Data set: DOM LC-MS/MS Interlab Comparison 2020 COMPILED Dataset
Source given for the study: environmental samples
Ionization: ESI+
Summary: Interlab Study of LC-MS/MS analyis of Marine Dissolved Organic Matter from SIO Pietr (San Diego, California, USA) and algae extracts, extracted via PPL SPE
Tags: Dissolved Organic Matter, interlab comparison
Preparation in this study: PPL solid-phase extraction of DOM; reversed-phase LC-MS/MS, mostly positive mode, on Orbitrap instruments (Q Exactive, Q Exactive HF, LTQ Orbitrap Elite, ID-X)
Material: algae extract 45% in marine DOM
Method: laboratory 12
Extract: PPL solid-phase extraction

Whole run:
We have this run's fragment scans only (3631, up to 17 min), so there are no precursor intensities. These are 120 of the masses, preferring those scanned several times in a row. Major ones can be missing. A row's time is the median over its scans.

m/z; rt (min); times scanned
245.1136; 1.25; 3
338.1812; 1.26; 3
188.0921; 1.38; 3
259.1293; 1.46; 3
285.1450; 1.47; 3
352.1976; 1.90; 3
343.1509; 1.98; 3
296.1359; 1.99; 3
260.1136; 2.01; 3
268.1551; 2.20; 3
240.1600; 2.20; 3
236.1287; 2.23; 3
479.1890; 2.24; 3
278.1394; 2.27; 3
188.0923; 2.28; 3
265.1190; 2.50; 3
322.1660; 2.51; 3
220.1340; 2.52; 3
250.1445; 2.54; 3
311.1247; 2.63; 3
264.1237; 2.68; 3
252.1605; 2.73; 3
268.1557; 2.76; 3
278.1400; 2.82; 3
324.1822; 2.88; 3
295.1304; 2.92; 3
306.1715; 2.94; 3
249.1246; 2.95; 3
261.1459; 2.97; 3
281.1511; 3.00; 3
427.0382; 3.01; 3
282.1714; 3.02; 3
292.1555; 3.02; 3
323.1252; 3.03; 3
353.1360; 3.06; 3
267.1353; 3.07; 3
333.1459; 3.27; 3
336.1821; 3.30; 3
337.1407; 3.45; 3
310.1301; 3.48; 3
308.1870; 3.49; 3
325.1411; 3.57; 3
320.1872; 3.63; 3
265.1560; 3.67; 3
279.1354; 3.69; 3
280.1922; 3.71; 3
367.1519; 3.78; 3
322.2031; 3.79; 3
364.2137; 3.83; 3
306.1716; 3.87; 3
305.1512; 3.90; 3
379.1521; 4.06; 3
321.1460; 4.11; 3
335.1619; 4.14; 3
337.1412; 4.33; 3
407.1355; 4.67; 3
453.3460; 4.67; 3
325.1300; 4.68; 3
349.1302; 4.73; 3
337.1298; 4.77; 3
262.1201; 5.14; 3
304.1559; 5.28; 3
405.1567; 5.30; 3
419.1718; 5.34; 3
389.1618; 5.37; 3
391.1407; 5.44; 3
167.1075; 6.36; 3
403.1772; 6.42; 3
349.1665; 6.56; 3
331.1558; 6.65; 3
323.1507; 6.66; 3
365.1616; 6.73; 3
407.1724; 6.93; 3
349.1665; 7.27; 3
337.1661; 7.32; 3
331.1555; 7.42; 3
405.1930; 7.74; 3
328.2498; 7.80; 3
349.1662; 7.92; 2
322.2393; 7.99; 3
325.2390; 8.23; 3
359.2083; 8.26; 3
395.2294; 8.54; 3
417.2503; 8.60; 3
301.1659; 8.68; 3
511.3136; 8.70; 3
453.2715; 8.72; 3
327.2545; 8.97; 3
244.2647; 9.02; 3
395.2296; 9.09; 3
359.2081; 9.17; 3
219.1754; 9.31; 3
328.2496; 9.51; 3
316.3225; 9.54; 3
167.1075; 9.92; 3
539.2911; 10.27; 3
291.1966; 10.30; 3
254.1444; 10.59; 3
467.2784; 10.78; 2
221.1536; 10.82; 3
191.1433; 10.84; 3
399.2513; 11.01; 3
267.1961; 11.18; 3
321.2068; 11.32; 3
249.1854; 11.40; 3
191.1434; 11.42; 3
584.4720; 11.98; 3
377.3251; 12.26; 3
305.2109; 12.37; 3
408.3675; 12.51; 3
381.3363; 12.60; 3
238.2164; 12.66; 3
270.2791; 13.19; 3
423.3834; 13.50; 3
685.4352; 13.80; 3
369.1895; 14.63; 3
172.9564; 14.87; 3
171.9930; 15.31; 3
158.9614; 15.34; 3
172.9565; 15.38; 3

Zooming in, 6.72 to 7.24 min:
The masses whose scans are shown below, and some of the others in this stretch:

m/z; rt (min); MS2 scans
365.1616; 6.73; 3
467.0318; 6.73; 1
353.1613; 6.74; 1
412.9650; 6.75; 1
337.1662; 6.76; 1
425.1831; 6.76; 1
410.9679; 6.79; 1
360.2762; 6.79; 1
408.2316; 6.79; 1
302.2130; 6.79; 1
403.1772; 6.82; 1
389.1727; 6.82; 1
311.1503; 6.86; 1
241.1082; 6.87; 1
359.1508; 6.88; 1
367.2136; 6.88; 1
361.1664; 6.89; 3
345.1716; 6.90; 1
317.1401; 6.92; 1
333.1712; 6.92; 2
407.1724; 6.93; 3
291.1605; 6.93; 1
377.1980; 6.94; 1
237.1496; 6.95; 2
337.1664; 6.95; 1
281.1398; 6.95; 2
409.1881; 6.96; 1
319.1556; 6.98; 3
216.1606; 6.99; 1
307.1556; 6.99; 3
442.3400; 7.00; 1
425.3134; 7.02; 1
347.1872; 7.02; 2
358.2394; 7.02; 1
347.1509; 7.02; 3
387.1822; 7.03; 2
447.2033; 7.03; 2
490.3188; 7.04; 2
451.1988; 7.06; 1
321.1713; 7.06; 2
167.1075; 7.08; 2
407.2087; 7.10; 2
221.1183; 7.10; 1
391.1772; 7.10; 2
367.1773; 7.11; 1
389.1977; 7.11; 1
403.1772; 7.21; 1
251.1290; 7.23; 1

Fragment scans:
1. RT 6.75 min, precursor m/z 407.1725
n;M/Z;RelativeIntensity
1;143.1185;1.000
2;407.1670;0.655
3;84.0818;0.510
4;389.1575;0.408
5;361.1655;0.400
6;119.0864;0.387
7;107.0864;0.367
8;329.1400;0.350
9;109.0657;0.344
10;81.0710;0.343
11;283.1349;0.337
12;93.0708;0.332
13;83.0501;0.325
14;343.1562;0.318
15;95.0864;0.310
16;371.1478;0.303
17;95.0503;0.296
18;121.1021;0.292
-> Precursor loses CH2O2 + H2O to 343.1562. Small ions: 119.0864 C9H11+, 109.0657 C7H9O+, 107.0864 C8H11+, 95.0864 C7H11+, 95.0503 C6H7O+, 93.0708 C7H9+, 84.0818 C5H10N+, 83.0501 C5H7O+, 81.0710 C6H9+. Possible markers: 84.0818 (lysine or pipecolate immonium).

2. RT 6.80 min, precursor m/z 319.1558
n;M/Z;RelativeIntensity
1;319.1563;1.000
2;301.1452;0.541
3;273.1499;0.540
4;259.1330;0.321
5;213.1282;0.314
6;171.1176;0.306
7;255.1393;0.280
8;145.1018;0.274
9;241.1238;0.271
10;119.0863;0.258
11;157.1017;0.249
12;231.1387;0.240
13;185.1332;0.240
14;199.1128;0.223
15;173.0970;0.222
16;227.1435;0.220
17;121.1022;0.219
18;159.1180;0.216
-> Composition C18H23O5+; not identified further.
Assigned peaks: 119.0863 C9H11+; 145.1018 C11H13+; 157.1017 C12H13+; 159.1180 C12H15+; 171.1176 C13H15+; 173.0970 C12H13O+; 185.1332 C14H17+; 199.1128 C14H15O+; 213.1282 C15H17O+; 227.1435 C16H19O+; 231.1387 C15H19O2+; 241.1238 C16H17O2+; 255.1393 C17H19O2+; 259.1330 C16H19O3+; 273.1499 C17H21O3+; 301.1452 C18H21O4+; 319.1563 C18H23O5+ (precursor)

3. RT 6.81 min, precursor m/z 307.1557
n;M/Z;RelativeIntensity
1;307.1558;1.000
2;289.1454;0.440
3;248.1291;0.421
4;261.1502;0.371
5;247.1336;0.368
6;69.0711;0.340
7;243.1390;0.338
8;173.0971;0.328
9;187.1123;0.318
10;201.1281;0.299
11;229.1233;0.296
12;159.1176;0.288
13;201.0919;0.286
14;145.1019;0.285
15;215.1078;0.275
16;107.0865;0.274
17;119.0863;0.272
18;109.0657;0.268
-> Likely formula C17H22O5 ([M+H]+, ion C17H23O5+).
Assigned peaks: 69.0711 C5H9+; 107.0865 C8H11+; 109.0657 C7H9O+; 119.0863 C9H11+; 145.1019 C11H13+; 159.1176 C12H15+; 173.0971 C12H13O+; 187.1123 C13H15O+; 201.0919 C13H13O2+; 201.1281 C14H17O+; 215.1078 C14H15O2+; 229.1233 C15H17O2+; 243.1390 C16H19O2+; 247.1336 C15H19O3+; 261.1502 C16H21O3+; 289.1454 C17H21O4+; 307.1558 C17H23O5+ (precursor)
Chance of each structure for C17H22O5 [M+H]+: Tenulin, CC1CC2OC(=O)C3(C)C2C(OC3(C)O)C2(C)C(=O)C=CC12, p=0.19; something else, p=0.81

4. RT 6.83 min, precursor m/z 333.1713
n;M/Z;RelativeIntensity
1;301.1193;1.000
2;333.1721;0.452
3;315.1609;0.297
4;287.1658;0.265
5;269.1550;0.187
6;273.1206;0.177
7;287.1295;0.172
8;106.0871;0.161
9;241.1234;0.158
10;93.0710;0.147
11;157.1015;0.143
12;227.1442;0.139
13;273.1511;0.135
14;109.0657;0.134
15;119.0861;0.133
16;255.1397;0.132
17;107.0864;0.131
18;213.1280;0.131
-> Composition C19H25O5+; not identified further.
Assigned peaks: 93.0710 C7H9+; 107.0864 C8H11+; 109.0657 C7H9O+; 119.0861 C9H11+; 157.1015 C12H13+; 213.1280 C15H17O+; 227.1442 C16H19O+; 241.1234 C16H17O2+; 255.1397 C17H19O2+; 269.1550 C18H21O2+; 273.1511 C17H21O3+; 287.1295 C17H19O4+; 287.1658 C18H23O3+; 315.1609 C19H23O4+; 333.1721 C19H25O5+ (precursor)

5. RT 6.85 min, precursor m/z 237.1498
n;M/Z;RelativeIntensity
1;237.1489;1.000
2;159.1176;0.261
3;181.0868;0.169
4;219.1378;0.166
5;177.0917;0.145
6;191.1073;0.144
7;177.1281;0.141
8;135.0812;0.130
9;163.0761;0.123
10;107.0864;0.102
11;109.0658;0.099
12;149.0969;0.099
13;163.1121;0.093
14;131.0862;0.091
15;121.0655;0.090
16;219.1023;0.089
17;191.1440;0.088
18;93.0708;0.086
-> Likely formula C14H20O3 ([M+H]+, ion C14H21O3+).
Assigned peaks: 93.0708 C7H9+; 107.0864 C8H11+; 109.0658 C7H9O+; 121.0655 C8H9O+; 131.0862 C10H11+; 149.0969 C10H13O+; 159.1176 C12H15+; 163.0761 C10H11O2+; 163.1121 C11H15O+; 177.0917 C11H13O2+; 177.1281 C12H17O+; 181.0868 C10H13O3+; 191.1073 C12H15O2+; 191.1440 C13H19O+; 237.1489 C14H21O3+ (precursor)

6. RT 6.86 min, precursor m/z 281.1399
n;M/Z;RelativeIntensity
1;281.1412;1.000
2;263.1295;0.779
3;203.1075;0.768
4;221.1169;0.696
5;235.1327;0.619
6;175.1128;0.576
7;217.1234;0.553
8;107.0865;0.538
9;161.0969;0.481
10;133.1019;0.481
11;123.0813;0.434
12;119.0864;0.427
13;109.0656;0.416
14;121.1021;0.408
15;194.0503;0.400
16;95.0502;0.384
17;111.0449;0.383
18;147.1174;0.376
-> Likely formula C15H20O5 ([M+H]+, ion C15H21O5+).
Assigned peaks: 95.0502 C6H7O+; 107.0865 C8H11+; 109.0656 C7H9O+; 111.0449 C6H7O2+; 119.0864 C9H11+; 147.1174 C11H15+; 161.0969 C11H13O+; 175.1128 C12H15O+; 203.1075 C13H15O2+; 217.1234 C14H17O2+; 263.1295 C15H19O4+; 281.1412 C15H21O5+ (precursor)

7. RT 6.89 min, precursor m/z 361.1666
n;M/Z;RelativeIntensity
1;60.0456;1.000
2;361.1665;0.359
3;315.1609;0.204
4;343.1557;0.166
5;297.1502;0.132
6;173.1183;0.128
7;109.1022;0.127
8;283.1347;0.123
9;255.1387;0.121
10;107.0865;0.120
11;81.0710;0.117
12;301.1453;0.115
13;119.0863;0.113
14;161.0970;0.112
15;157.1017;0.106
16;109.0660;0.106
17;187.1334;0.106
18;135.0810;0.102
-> Likely formula C20H24O6 ([M+H]+, ion C20H25O6+).
Assigned peaks: 81.0710 C6H9+; 107.0865 C8H11+; 109.0660 C7H9O+; 109.1022 C8H13+; 119.0863 C9H11+; 157.1017 C12H13+; 161.0970 C11H13O+; 173.1183 C9H17O3+; 187.1334 C10H19O3+; 255.1387 C17H19O2+; 283.1347 C18H19O3+; 297.1502 C19H21O3+; 301.1453 C18H21O4+; 315.1609 C19H23O4+; 343.1557 C20H23O5+; 361.1665 C20H25O6+ (precursor)

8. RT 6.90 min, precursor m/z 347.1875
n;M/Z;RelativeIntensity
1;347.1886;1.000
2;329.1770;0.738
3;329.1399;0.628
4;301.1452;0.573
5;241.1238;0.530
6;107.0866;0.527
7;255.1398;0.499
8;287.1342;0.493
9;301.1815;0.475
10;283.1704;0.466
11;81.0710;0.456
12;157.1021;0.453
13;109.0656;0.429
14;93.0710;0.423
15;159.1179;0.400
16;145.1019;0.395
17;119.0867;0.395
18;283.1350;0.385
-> Composition C20H27O5+; not identified further.
Assigned peaks: 81.0710 C6H9+; 93.0710 C7H9+; 107.0866 C8H11+; 109.0656 C7H9O+; 119.0867 C9H11+; 145.1019 C11H13+; 157.1021 C12H13+; 159.1179 C12H15+; 241.1238 C16H17O2+; 255.1398 C17H19O2+; 283.1350 C18H19O3+; 283.1704 C19H23O2+; 301.1452 C18H21O4+; 301.1815 C19H25O3+; 329.1770 C20H25O4+; 347.1886 C20H27O5+ (precursor)

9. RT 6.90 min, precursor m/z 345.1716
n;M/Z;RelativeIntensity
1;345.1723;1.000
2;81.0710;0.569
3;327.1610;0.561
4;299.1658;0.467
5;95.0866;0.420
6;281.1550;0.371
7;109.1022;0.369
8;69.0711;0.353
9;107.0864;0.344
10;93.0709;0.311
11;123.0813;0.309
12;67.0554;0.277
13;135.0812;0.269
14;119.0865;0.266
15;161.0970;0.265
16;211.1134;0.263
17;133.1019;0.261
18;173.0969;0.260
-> Composition C20H25O5+; not identified further.
Assigned peaks: 67.0554 C5H7+; 69.0711 C5H9+; 81.0710 C6H9+; 93.0709 C7H9+; 95.0866 C7H11+; 107.0864 C8H11+; 109.1022 C8H13+; 119.0865 C9H11+; 161.0970 C11H13O+; 173.0969 C12H13O+; 211.1134 C15H15O+; 281.1550 C19H21O2+; 299.1658 C19H23O3+; 327.1610 C20H23O4+; 345.1723 C20H25O5+ (precursor)

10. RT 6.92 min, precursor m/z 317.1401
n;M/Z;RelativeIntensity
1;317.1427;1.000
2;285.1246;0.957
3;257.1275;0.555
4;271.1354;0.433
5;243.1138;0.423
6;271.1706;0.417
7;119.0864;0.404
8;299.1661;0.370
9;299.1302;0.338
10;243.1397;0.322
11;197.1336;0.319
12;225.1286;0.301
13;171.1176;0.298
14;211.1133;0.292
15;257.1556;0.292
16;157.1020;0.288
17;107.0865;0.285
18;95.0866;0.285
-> Precursor loses H2O to 299.1302, CH2O2 to 271.1354, C2H2O3 to 243.1397. Small ions: 171.1176 C13H15+, 157.1020 C12H13+, 119.0864 C9H11+, 107.0865 C8H11+, 95.0866 C7H11+.

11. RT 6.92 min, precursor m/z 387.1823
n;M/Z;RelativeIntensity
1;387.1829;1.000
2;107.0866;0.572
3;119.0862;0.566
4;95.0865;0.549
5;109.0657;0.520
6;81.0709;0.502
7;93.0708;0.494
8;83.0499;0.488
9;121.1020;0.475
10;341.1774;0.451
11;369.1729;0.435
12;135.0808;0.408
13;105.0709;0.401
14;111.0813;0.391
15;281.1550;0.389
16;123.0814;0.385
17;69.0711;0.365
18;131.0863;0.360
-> Composition C22H27O6+; not identified further.
Assigned peaks: 69.0711 C5H9+; 81.0709 C6H9+; 83.0499 C5H7O+; 93.0708 C7H9+; 95.0865 C7H11+; 105.0709 C8H9+; 107.0866 C8H11+; 109.0657 C7H9O+; 111.0813 C7H11O+; 119.0862 C9H11+; 131.0863 C10H11+; 281.1550 C19H21O2+; 341.1774 C21H25O4+; 369.1729 C22H25O5+; 387.1829 C22H27O6+ (precursor)

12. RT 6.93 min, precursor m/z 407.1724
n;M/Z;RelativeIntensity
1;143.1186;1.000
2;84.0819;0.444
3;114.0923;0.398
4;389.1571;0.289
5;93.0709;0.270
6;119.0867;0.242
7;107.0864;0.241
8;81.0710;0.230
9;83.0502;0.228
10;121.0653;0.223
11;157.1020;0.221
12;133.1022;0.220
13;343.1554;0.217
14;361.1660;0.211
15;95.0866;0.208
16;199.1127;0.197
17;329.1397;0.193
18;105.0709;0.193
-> Ranked ion formulas (unconfirmed): C22H23N4O4+ 0.34. Precursor loses CH2O2 to 361.1660, CH2O2 + H2O to 343.1554. Small ions: 157.1020 C12H13+, 119.0867 C9H11+, 114.0923 C6H12NO+, 107.0864 C8H11+, 105.0709 C8H9+, 95.0866 C7H11+, 93.0709 C7H9+, 84.0819 C5H10N+, 83.0502 C5H7O+, 81.0710 C6H9+. Possible markers: 84.0819 (lysine or pipecolate immonium).

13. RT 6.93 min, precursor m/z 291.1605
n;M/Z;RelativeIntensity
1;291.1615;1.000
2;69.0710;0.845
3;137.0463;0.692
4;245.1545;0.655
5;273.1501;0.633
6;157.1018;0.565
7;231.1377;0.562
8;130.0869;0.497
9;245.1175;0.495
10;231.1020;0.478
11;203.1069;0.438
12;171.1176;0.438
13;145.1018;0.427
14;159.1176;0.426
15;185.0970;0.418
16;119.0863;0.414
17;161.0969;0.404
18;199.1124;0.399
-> Likely formula C17H22O4 ([M+H]+, ion C17H23O4+).
Assigned peaks: 69.0710 C5H9+; 119.0863 C9H11+; 145.1018 C11H13+; 157.1018 C12H13+; 159.1176 C12H15+; 161.0969 C11H13O+; 171.1176 C13H15+; 185.0970 C13H13O+; 199.1124 C14H15O+; 203.1069 C13H15O2+; 231.1020 C14H15O3+; 245.1175 C15H17O3+; 245.1545 C16H21O2+; 273.1501 C17H21O3+; 291.1615 C17H23O4+ (precursor)

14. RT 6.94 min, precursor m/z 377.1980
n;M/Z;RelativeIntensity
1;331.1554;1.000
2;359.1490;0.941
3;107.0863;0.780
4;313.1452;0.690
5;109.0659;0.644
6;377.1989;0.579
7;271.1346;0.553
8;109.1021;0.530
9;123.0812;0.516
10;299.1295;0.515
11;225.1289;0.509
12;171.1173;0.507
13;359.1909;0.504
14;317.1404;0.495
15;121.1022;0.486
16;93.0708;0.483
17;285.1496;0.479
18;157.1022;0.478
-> Likely formula C21H28O6 ([M+H]+, ion C21H29O6+).
Assigned peaks: 93.0708 C7H9+; 107.0863 C8H11+; 109.0659 C7H9O+; 109.1021 C8H13+; 157.1022 C12H13+; 171.1173 C13H15+; 225.1289 C16H17O+; 271.1346 C17H19O3+; 285.1496 C18H21O3+; 299.1295 C18H19O4+; 313.1452 C19H21O4+; 317.1404 C18H21O5+; 331.1554 C19H23O5+; 377.1989 C21H29O6+ (precursor)

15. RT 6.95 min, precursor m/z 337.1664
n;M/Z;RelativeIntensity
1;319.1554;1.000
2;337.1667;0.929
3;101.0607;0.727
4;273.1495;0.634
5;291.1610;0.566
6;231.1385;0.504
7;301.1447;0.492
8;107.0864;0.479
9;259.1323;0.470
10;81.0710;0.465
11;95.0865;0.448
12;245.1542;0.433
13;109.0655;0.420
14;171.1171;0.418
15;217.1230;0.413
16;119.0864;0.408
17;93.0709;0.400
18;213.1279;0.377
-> Likely formula C18H24O6 ([M+H]+, ion C18H25O6+).
Assigned peaks: 81.0710 C6H9+; 93.0709 C7H9+; 95.0865 C7H11+; 101.0607 C5H9O2+; 107.0864 C8H11+; 109.0655 C7H9O+; 119.0864 C9H11+; 171.1171 C13H15+; 213.1279 C15H17O+; 217.1230 C14H17O2+; 231.1385 C15H19O2+; 245.1542 C16H21O2+; 273.1495 C17H21O3+; 291.1610 C17H23O4+; 301.1447 C18H21O4+; 319.1554 C18H23O5+; 337.1667 C18H25O6+ (precursor)

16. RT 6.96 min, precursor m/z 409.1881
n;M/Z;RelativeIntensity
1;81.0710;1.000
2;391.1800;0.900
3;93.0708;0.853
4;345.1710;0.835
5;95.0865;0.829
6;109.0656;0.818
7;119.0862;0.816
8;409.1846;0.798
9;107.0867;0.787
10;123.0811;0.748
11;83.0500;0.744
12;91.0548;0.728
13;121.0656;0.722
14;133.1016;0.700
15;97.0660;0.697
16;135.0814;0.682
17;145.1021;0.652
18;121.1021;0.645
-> Ion formula probably C21H29O8+.
Assigned peaks: 81.0710 C6H9+; 83.0500 C5H7O+; 91.0548 C7H7+; 93.0708 C7H9+; 95.0865 C7H11+; 97.0660 C6H9O+; 107.0867 C8H11+; 109.0656 C7H9O+; 119.0862 C9H11+; 121.0656 C8H9O+; 145.1021 C11H13+; 345.1710 C20H25O5+; 409.1846 C21H29O8+ (precursor)

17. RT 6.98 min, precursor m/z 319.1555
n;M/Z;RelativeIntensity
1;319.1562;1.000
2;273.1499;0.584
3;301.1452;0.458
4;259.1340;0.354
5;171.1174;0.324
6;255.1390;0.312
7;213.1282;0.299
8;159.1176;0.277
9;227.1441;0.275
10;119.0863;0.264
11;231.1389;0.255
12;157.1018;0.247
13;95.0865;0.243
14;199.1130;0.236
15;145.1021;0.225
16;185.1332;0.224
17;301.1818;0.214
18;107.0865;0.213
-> Composition C18H23O5+; not identified further.
Assigned peaks: 95.0865 C7H11+; 107.0865 C8H11+; 119.0863 C9H11+; 145.1021 C11H13+; 157.1018 C12H13+; 159.1176 C12H15+; 171.1174 C13H15+; 185.1332 C14H17+; 199.1130 C14H15O+; 213.1282 C15H17O+; 227.1441 C16H19O+; 231.1389 C15H19O2+; 255.1390 C17H19O2+; 259.1340 C16H19O3+; 273.1499 C17H21O3+; 301.1452 C18H21O4+; 319.1562 C18H23O5+ (precursor)

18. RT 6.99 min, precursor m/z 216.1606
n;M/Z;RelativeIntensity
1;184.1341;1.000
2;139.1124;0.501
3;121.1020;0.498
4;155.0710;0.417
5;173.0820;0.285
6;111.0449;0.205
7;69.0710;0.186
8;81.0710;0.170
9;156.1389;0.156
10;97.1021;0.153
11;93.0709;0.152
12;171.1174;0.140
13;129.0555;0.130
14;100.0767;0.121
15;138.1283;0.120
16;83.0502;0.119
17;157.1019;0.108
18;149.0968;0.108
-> Likely formula C11H21NO3 ([M+H]+, ion C11H22NO3+).
Assigned peaks: 69.0710 C5H9+; 81.0710 C6H9+; 83.0502 C5H7O+; 93.0709 C7H9+; 97.1021 C7H13+; 100.0767 C5H10NO+; 111.0449 C6H7O2+; 129.0555 C6H9O3+; 138.1283 C9H16N+; 139.1124 C9H15O+; 149.0968 C10H13O+; 156.1389 C9H18NO+; 184.1341 C10H18NO2+

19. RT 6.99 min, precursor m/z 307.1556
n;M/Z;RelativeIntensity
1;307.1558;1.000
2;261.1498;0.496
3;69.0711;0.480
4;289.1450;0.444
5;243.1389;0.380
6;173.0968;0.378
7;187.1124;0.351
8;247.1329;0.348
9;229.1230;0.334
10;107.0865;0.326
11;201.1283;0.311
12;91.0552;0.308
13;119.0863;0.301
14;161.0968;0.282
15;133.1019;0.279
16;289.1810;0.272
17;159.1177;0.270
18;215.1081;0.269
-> Likely formula C17H22O5 ([M+H]+, ion C17H23O5+).
Assigned peaks: 69.0711 C5H9+; 91.0552 C7H7+; 107.0865 C8H11+; 119.0863 C9H11+; 159.1177 C12H15+; 161.0968 C11H13O+; 173.0968 C12H13O+; 187.1124 C13H15O+; 201.1283 C14H17O+; 215.1081 C14H15O2+; 229.1230 C15H17O2+; 243.1389 C16H19O2+; 247.1329 C15H19O3+; 261.1498 C16H21O3+; 289.1450 C17H21O4+; 307.1558 C17H23O5+ (precursor)

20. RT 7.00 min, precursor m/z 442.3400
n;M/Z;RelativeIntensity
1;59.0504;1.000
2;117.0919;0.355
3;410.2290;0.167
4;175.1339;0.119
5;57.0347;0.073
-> Tentatively PPG (7), CC(O)COC(C)COC(C)COC(C)COC(C)COC(C)COC(C)CO (C21H44O8, [M+NH4]+). Likely class: Organooxygen compounds.
Assigned peaks: 57.0347 C3H5O+; 59.0504 C3H7O+; 117.0919 C6H13O2+; 175.1339 C9H19O3+
Chance of each structure for C21H44O8 [M+NH4]+: PPG (7), CC(O)COC(C)COC(C)COC(C)COC(C)COC(C)COC(C)CO, p=0.69; CC(O)COCC(C)OCC(C)OCC(C)OCC(C)OCC(C)OCC(C)O, p=0.05; something else, p=0.26

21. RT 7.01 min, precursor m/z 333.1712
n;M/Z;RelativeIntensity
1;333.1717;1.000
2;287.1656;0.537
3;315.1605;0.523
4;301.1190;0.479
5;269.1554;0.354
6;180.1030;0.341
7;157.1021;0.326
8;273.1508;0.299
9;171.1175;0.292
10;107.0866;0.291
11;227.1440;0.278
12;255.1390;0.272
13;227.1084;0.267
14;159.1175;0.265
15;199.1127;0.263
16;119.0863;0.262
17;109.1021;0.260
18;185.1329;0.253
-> Composition C19H25O5+; not identified further.
Assigned peaks: 107.0866 C8H11+; 109.1021 C8H13+; 119.0863 C9H11+; 157.1021 C12H13+; 159.1175 C12H15+; 171.1175 C13H15+; 185.1329 C14H17+; 199.1127 C14H15O+; 227.1084 C15H15O2+; 227.1440 C16H19O+; 255.1390 C17H19O2+; 269.1554 C18H21O2+; 273.1508 C17H21O3+; 287.1656 C18H23O3+; 315.1605 C19H23O4+; 333.1717 C19H25O5+ (precursor)

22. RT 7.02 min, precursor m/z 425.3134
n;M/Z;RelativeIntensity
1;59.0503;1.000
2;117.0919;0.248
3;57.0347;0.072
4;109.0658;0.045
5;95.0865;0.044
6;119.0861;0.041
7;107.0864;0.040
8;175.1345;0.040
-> Comes out with scan 20, and together they fit one molecule, C21H44O8, as [M+NH4]+ there and [M+H]+ here. Formula C21H44O8, ion [M+H]+. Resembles PPG (7) (CC(O)COC(C)COC(C)COC(C)COC(C)COC(C)COC(C)CO) but not peak for peak; possibly an isomer.
Assigned peaks: 57.0347 C3H5O+; 59.0503 C3H7O+; 117.0919 C6H13O2+; 175.1345 C9H19O3+

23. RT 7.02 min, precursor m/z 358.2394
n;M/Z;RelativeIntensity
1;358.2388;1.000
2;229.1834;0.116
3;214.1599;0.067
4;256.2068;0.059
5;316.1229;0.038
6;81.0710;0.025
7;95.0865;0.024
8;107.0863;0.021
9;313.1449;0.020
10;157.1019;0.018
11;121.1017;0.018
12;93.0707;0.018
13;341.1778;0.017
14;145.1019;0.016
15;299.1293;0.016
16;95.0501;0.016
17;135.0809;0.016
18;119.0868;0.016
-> Likely formula C22H31NO3 ([M+H]+, ion C22H32NO3+).
Assigned peaks: 81.0710 C6H9+; 93.0707 C7H9+; 95.0501 C6H7O+; 95.0865 C7H11+; 107.0863 C8H11+; 119.0868 C9H11+; 145.1019 C11H13+; 157.1019 C12H13+; 214.1599 C15H20N+; 229.1834 C16H23N+•; 256.2068 C18H26N+; 358.2388 C22H32NO3+ (precursor)

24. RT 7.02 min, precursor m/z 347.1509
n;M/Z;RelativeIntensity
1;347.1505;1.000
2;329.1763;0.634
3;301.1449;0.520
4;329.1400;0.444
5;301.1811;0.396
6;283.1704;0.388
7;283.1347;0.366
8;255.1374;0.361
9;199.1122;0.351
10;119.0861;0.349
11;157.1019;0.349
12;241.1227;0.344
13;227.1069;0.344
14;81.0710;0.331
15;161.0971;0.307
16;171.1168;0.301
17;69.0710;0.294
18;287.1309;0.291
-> Composition C19H23O6+; not identified further. A better scan would help confirm this.
Assigned peaks: 69.0710 C5H9+; 81.0710 C6H9+; 119.0861 C9H11+; 157.1019 C12H13+; 161.0971 C11H13O+; 199.1122 C14H15O+; 227.1069 C15H15O2+; 241.1227 C16H17O2+; 283.1347 C18H19O3+; 287.1309 C17H19O4+; 301.1449 C18H21O4+; 329.1400 C19H21O5+; 347.1505 C19H23O6+ (precursor)

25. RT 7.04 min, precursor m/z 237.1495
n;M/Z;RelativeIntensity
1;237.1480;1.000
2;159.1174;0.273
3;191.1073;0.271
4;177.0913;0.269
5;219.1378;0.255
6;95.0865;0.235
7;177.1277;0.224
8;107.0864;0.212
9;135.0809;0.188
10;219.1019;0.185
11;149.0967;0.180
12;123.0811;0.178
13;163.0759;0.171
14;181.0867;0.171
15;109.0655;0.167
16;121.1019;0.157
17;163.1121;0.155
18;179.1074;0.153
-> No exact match. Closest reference: Dihydroartemisinin, CC1CCC2C(C)C(O)OC3OC4(C)CCC1C32OO4 ([M+H-2H2O]+ 249.1485), shifted by -12.0000 (-C). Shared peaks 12, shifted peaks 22. Ion formula C14H21O3+. Treat the relationship as a lead only.
Assigned peaks: 95.0865 C7H11+; 107.0864 C8H11+; 109.0655 C7H9O+; 149.0967 C10H13O+; 159.1174 C12H15+; 163.1121 C11H15O+; 177.1277 C12H17O+; 179.1074 C11H15O2+; 191.1073 C12H15O2+; 237.1480 C14H21O3+ (precursor)

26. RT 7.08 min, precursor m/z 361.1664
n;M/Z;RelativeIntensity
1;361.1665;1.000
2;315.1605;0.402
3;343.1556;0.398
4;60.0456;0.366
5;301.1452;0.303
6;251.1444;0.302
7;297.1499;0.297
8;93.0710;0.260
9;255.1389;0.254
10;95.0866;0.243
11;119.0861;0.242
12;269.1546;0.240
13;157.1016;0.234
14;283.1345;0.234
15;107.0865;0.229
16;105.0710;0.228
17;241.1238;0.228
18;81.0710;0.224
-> Composition C20H25O6+; not identified further.
Assigned peaks: 81.0710 C6H9+; 93.0710 C7H9+; 95.0866 C7H11+; 105.0710 C8H9+; 107.0865 C8H11+; 119.0861 C9H11+; 157.1016 C12H13+; 241.1238 C16H17O2+; 251.1444 C18H19O+; 255.1389 C17H19O2+; 269.1546 C18H21O2+; 283.1345 C18H19O3+; 297.1499 C19H21O3+; 301.1452 C18H21O4+; 315.1605 C19H23O4+; 343.1556 C20H23O5+; 361.1665 C20H25O6+ (precursor)

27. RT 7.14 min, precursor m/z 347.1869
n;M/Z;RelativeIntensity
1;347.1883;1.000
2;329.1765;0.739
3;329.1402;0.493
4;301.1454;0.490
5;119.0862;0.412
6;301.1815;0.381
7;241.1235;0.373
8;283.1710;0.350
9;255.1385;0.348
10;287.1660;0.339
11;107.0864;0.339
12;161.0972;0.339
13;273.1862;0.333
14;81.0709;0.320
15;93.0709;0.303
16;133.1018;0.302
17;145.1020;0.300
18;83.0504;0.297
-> Composition C20H27O5+; not identified further.
Assigned peaks: 81.0709 C6H9+; 83.0504 C5H7O+; 93.0709 C7H9+; 107.0864 C8H11+; 119.0862 C9H11+; 145.1020 C11H13+; 161.0972 C11H13O+; 241.1235 C16H17O2+; 255.1385 C17H19O2+; 273.1862 C18H25O2+; 283.1710 C19H23O2+; 287.1660 C18H23O3+; 301.1454 C18H21O4+; 301.1815 C19H25O3+; 329.1765 C20H25O4+; 347.1883 C20H27O5+ (precursor)

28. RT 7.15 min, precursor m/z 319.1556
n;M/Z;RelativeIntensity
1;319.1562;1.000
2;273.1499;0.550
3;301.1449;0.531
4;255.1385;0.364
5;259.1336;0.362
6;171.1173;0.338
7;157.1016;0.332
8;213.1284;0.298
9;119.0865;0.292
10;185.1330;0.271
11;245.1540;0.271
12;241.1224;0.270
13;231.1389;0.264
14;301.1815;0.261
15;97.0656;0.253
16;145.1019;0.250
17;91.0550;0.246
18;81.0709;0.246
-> Composition C18H23O5+; not identified further.
Assigned peaks: 81.0709 C6H9+; 91.0550 C7H7+; 97.0656 C6H9O+; 119.0865 C9H11+; 145.1019 C11H13+; 157.1016 C12H13+; 171.1173 C13H15+; 185.1330 C14H17+; 213.1284 C15H17O+; 231.1389 C15H19O2+; 241.1224 C16H17O2+; 245.1540 C16H21O2+; 255.1385 C17H19O2+; 259.1336 C16H19O3+; 273.1499 C17H21O3+; 301.1449 C18H21O4+; 319.1562 C18H23O5+ (precursor)

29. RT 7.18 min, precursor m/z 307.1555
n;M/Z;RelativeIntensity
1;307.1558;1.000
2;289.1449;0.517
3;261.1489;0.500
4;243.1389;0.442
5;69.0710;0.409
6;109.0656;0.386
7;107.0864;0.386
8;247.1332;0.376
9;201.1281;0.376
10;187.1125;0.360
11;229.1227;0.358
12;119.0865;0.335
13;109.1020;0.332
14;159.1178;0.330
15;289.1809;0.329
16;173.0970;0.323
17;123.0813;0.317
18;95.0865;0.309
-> Likely formula C17H22O5 ([M+H]+, ion C17H23O5+).
Assigned peaks: 69.0710 C5H9+; 95.0865 C7H11+; 107.0864 C8H11+; 109.0656 C7H9O+; 109.1020 C8H13+; 119.0865 C9H11+; 159.1178 C12H15+; 173.0970 C12H13O+; 187.1125 C13H15O+; 201.1281 C14H17O+; 229.1227 C15H17O2+; 243.1389 C16H19O2+; 247.1332 C15H19O3+; 261.1489 C16H21O3+; 289.1449 C17H21O4+; 307.1558 C17H23O5+ (precursor)

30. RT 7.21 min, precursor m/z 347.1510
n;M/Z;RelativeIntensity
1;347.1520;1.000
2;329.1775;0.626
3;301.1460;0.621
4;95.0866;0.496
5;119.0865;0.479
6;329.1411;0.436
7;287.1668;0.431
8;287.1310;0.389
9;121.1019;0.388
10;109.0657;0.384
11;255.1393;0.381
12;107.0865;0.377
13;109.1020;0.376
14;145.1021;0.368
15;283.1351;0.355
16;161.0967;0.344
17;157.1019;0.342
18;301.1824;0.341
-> Composition C19H23O6+; not identified further. A better scan would help confirm this.
Assigned peaks: 95.0866 C7H11+; 107.0865 C8H11+; 109.0657 C7H9O+; 109.1020 C8H13+; 119.0865 C9H11+; 145.1021 C11H13+; 157.1019 C12H13+; 161.0967 C11H13O+; 255.1393 C17H19O2+; 283.1351 C18H19O3+; 287.1310 C17H19O4+; 301.1460 C18H21O4+; 329.1411 C19H21O5+; 347.1520 C19H23O6+ (precursor)

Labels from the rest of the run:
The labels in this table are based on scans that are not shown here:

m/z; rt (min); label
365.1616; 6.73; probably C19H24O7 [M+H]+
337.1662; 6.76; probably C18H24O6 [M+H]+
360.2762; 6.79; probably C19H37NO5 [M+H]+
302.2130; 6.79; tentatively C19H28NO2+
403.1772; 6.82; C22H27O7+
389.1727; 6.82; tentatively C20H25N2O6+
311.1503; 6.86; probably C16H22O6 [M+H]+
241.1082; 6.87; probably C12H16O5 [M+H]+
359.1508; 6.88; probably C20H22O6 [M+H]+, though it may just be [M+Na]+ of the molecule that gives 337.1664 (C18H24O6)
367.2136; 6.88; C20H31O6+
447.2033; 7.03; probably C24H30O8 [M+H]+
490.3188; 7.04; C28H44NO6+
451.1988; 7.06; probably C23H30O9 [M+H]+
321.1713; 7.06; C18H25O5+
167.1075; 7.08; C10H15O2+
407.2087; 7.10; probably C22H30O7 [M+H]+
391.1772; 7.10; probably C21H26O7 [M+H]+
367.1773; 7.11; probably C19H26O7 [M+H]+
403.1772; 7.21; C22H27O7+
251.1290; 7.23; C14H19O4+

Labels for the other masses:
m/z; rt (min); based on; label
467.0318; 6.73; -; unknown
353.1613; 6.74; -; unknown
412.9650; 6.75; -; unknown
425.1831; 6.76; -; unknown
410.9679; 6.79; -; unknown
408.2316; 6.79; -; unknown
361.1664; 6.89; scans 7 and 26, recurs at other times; probably C20H24O6 [M+H]+ (perhaps background, or a peak's tail)
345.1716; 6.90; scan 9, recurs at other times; C20H25O5+ (perhaps background, or a peak's tail)
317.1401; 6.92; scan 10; unknown
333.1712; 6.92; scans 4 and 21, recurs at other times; C19H25O5+ (perhaps background, or a peak's tail)
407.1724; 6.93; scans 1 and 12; unknown
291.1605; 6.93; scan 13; probably C17H22O4 [M+H]+
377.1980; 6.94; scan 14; probably C21H28O6 [M+H]+
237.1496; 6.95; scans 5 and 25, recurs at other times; probably C14H20O3 [M+H]+ (perhaps background, or a peak's tail)
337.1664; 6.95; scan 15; probably C18H24O6 [M+H]+
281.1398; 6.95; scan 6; probably C15H20O5 [M+H]+
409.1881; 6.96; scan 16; tentatively C21H29O8+
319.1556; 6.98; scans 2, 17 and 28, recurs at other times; C18H23O5+ (perhaps background, or a peak's tail)
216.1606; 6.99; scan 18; probably C11H21NO3 [M+H]+
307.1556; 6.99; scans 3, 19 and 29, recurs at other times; probably C17H22O5 [M+H]+ (perhaps background, or a peak's tail)
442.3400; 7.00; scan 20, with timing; probably [M+NH4]+ of the molecule that gives 425.3134 (tentatively PPG (7) or an isomer), usually a lab contaminant
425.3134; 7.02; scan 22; tentatively PPG (7) or an isomer, C21H44O8 [M+H]+, usually a lab contaminant
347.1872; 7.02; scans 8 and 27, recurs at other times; C20H27O5+ (perhaps background, or a peak's tail)
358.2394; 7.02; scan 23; probably C22H31NO3 [M+H]+
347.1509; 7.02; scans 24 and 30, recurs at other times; probably C19H23O6+ (perhaps background, or a peak's tail)
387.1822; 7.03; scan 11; C22H27O6+
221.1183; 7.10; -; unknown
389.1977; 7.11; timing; probably [M+H-H2O]+ of the molecule that gives 407.2087 (C22H30O7)

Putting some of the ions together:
- At 7.02 min, 2 masses probably come from one molecule, tentatively PPG (7) or an isomer (C21H44O8), usually a lab contaminant: 425.3134 [M+H]+ and 442.3400 [M+NH4]+.
- At 7.10 min, 2 masses probably come from one molecule, C22H30O7: 407.2087 [M+H]+ and 389.1977 [M+H-H2O]+.